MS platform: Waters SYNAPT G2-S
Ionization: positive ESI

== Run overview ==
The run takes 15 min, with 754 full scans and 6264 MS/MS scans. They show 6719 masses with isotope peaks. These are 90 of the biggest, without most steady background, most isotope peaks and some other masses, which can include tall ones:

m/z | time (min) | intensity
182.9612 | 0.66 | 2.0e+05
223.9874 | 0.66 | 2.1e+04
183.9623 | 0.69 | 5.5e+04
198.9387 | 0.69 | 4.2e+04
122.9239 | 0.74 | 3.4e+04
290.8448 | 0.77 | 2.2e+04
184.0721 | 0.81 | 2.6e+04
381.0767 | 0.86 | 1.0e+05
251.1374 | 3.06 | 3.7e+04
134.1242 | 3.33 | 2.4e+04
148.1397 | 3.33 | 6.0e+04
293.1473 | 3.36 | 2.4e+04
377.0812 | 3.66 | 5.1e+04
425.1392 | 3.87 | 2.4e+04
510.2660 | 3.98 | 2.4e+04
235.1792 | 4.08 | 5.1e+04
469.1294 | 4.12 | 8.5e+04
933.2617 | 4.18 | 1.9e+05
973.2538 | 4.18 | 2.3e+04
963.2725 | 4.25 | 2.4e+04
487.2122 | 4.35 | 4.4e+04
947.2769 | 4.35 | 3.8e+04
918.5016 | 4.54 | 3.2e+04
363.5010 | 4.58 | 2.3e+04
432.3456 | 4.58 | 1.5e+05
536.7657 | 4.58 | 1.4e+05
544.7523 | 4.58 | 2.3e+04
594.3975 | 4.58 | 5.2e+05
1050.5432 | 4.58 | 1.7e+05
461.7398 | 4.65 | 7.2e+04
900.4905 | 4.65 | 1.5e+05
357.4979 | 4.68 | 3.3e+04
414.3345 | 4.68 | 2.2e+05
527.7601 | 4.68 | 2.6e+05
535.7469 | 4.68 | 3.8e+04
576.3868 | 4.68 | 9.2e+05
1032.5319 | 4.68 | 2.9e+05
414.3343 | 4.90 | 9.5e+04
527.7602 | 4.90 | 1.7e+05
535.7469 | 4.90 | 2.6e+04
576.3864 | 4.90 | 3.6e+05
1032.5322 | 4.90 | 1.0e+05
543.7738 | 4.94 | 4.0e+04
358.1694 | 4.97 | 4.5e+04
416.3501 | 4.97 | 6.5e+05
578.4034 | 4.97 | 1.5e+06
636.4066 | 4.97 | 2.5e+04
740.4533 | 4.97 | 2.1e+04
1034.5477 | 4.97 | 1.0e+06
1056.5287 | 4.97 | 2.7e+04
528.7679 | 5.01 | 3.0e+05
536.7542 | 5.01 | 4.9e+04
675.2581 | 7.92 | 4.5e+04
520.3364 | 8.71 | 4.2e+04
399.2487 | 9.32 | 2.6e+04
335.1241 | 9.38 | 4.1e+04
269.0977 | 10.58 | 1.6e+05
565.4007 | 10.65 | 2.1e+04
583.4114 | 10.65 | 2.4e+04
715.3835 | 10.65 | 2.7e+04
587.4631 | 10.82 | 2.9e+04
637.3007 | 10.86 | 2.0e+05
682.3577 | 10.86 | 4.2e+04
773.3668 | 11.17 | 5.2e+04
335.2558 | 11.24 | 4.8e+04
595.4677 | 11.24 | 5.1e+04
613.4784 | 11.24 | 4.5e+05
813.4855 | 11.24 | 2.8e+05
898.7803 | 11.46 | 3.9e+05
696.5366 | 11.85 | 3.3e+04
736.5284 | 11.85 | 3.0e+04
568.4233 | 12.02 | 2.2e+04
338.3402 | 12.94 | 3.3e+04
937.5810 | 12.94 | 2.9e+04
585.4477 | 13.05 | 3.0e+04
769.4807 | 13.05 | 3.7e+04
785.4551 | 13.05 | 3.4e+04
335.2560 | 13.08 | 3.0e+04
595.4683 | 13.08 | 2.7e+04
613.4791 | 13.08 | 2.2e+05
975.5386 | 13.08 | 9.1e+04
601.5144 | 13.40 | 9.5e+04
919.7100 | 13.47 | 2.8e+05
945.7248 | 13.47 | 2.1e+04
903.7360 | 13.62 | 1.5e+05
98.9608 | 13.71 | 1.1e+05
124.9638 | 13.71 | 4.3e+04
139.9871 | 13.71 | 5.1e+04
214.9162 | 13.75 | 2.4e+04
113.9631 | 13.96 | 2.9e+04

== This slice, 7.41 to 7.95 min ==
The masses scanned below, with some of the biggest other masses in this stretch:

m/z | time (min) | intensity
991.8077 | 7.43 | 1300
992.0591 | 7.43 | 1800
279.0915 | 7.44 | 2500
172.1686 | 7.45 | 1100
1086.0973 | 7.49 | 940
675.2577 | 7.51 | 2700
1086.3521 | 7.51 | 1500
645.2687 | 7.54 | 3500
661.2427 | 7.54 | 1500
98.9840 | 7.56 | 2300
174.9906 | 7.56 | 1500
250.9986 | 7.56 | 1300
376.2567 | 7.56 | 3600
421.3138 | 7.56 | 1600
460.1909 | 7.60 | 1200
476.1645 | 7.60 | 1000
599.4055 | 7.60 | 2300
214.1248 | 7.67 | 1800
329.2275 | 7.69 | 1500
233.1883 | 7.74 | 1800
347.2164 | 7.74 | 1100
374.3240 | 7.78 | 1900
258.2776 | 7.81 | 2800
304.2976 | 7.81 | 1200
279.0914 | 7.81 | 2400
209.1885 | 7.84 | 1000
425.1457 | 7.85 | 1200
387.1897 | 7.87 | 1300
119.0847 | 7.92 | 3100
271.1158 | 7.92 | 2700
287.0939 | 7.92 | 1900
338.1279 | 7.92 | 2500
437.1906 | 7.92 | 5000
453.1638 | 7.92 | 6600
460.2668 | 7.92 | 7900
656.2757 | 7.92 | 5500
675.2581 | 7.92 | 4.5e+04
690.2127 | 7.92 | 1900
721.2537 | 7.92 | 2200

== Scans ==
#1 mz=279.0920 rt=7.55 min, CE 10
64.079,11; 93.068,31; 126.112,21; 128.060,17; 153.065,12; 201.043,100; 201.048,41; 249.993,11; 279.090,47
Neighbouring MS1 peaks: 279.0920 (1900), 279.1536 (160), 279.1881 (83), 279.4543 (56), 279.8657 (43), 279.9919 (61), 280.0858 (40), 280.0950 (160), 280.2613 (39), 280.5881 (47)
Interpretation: Best ion formula, uncertain: C18H16OP+. Some main peaks are unassigned, so the spectrum may be mixed.

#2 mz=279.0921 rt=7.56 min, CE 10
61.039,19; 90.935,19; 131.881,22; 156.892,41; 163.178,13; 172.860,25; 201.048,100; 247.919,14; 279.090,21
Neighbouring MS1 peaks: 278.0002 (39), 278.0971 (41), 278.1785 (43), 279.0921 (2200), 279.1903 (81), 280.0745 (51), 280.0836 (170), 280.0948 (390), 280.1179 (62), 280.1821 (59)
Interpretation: Best ion formula, uncertain: C18H16OP+. Some main peaks are unassigned, so the spectrum may be mixed.

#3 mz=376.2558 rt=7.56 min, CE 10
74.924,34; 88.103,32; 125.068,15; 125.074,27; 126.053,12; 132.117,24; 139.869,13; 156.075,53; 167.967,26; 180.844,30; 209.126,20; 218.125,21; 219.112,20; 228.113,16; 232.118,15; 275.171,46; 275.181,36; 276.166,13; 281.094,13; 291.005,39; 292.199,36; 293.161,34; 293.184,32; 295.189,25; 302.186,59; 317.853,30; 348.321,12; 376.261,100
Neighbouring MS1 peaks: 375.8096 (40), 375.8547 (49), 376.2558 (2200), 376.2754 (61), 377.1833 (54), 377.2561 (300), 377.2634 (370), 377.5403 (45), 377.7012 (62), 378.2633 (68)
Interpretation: Best ion formula, uncertain: C21H34N3O3+. This spectrum alone may not be enough to confirm it. Some main peaks are unassigned, so the spectrum may be mixed.

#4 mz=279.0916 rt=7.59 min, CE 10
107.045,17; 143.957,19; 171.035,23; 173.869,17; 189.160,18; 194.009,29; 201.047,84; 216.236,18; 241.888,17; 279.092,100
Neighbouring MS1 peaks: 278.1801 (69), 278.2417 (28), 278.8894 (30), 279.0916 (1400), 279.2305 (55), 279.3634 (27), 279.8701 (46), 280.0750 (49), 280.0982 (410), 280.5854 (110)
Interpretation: Best ion formula, uncertain: C18H16OP+.

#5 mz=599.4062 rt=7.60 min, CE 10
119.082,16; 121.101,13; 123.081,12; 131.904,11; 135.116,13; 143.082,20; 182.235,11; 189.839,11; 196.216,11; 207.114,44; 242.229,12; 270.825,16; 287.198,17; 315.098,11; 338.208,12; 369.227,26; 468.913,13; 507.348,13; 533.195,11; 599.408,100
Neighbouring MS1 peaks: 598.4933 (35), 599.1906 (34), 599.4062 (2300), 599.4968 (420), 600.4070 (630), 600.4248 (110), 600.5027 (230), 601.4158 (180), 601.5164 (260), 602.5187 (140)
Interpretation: Unassigned.

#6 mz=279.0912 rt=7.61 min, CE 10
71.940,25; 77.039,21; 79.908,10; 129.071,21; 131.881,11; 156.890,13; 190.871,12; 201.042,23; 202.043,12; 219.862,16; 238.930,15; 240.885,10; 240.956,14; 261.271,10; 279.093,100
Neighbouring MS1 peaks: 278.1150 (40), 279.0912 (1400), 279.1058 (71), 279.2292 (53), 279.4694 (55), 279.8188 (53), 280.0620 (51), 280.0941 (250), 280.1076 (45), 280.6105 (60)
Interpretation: Best ion formula, uncertain: C18H16OP+.

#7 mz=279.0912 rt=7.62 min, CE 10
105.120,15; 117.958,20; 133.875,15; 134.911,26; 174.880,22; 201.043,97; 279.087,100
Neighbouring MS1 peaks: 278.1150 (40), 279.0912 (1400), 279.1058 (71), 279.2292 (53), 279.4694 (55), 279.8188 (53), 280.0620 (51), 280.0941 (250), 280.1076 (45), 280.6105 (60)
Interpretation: Best ion formula, uncertain: C18H16OP+. Some main peaks are unassigned, so the spectrum may be mixed.

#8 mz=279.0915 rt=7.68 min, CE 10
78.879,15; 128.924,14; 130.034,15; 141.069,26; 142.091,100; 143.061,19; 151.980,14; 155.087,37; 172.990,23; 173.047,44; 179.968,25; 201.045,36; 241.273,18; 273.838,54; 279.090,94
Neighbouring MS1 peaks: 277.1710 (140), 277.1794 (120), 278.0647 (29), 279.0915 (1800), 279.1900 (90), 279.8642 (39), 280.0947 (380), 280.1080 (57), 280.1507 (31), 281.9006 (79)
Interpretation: Precursor loses C6H6 to 201.045.

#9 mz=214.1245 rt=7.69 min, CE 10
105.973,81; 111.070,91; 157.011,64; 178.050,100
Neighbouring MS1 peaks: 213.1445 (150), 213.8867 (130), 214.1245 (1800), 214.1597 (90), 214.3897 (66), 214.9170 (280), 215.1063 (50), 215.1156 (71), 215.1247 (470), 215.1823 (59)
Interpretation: The ion is C11H20NOS+. This scan alone may not settle the call.

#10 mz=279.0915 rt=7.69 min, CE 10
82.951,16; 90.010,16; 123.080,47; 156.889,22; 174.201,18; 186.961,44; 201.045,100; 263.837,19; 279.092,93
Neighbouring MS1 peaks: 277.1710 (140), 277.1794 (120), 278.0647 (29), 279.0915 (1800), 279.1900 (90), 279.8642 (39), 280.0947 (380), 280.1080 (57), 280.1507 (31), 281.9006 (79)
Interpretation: [M+H]+ of C18H15OP; best candidate, uncertain: Triphenylphosphine oxide, O=P(c1ccccc1)(c1ccccc1)c1ccccc1.

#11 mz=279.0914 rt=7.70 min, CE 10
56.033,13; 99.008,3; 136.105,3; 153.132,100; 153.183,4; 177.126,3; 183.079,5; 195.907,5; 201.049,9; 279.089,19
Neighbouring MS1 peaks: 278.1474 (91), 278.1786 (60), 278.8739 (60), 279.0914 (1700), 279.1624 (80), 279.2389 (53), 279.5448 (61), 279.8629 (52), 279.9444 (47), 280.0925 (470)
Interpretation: Best ion formula, uncertain: C18H16OP+. This scan alone may not settle the call. Some main peaks are unassigned, so the spectrum may be mixed.

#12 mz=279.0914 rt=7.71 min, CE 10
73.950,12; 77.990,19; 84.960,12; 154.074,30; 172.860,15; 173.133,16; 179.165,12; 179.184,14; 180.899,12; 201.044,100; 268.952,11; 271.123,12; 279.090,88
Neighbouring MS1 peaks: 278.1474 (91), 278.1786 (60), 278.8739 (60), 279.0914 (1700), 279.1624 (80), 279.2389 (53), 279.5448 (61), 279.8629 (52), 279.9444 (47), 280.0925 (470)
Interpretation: Best ion formula, uncertain: C18H16OP+. Some main peaks are unassigned, so the spectrum may be mixed.

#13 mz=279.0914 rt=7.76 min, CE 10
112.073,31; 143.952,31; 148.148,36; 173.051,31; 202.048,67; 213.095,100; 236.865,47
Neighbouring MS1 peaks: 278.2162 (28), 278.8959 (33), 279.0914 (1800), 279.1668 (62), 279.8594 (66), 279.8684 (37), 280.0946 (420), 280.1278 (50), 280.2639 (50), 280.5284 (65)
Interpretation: The ion is C18H16OP+. This scan alone may not settle the call. Some main peaks are unassigned, so the spectrum may be mixed.

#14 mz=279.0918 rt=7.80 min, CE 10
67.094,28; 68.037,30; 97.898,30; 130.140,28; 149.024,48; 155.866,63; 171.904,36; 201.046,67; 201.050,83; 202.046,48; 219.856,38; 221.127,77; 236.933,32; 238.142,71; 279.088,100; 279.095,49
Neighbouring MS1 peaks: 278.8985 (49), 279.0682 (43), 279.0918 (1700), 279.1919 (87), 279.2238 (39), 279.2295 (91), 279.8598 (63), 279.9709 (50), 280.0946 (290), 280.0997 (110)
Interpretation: The ion is C18H16OP+. This scan alone may not settle the call. Some main peaks are unassigned, so the spectrum may be mixed.

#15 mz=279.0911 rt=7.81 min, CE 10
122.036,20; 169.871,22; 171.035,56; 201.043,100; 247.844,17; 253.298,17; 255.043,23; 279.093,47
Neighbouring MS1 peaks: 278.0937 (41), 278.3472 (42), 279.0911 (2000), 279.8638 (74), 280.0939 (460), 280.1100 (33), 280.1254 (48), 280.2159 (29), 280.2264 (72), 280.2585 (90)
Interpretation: Best ion formula, uncertain: C18H16OP+. This scan alone may not settle the call. Some main peaks are unassigned, so the spectrum may be mixed.

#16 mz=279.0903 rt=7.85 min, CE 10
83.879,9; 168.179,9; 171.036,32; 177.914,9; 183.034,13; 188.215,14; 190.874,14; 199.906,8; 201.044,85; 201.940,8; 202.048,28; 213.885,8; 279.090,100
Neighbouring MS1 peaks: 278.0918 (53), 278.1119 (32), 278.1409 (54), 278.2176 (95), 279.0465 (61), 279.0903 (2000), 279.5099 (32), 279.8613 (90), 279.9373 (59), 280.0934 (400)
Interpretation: [M+H]+ of C18H15OP; a weak lead is Triphenylphosphine oxide, O=P(c1ccccc1)(c1ccccc1)c1ccccc1 or something close to it. Class: Benzene and substituted derivatives.
Annotated peaks: 279.090 C18H16OP+ precursor; 201.044 C12H10OP+ (loss of C6H6)
Structure candidates for C18H15OP [M+H]+, most likely first: 0.35 Triphenylphosphine oxide, O=P(c1ccccc1)(c1ccccc1)c1ccccc1; 0.65 not listed

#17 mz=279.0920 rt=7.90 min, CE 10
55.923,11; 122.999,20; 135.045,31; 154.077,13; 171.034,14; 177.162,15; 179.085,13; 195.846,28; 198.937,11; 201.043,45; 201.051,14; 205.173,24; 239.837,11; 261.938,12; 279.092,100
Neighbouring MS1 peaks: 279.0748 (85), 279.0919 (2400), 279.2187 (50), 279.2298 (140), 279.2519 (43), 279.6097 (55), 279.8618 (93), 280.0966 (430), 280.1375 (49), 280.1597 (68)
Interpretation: Best ion formula, uncertain: C18H16OP+. Some main peaks are unassigned, so the spectrum may be mixed.

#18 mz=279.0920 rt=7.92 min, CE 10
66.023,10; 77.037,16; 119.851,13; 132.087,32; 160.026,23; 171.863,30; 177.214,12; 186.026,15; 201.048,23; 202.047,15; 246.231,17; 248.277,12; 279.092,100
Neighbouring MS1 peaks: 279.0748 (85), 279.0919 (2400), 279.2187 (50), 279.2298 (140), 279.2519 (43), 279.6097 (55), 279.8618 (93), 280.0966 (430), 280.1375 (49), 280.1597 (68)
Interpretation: The ion is C18H16OP+. This scan alone may not settle the call. Some main peaks are unassigned, so the spectrum may be mixed.

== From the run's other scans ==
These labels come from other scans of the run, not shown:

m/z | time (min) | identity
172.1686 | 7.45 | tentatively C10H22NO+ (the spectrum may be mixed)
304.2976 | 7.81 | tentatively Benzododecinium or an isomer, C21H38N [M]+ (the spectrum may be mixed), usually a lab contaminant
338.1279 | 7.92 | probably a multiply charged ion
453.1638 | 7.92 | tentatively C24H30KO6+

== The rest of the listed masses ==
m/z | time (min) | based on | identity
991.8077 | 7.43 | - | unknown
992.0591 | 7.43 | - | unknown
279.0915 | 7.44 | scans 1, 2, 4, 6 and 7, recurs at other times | tentatively C18H16OP+ (the spectrum may be mixed) (perhaps background, or a peak's tail)
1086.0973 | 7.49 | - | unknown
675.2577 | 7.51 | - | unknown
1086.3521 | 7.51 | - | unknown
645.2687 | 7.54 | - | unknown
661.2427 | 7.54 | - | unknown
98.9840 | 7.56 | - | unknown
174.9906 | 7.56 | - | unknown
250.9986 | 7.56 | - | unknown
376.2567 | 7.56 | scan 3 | tentatively C21H34N3O3+ (the spectrum may be mixed)
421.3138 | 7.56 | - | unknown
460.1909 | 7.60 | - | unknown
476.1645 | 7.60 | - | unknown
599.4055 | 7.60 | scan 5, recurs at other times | unknown (perhaps background, or a peak's tail)
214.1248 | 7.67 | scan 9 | probably C11H20NOS+
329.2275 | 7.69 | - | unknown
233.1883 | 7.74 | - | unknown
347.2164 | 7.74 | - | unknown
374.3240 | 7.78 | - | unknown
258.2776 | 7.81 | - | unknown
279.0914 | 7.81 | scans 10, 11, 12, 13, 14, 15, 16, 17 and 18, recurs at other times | tentatively Triphenylphosphine oxide, C18H15OP [M+H]+, usually a lab contaminant (perhaps background, or a peak's tail)
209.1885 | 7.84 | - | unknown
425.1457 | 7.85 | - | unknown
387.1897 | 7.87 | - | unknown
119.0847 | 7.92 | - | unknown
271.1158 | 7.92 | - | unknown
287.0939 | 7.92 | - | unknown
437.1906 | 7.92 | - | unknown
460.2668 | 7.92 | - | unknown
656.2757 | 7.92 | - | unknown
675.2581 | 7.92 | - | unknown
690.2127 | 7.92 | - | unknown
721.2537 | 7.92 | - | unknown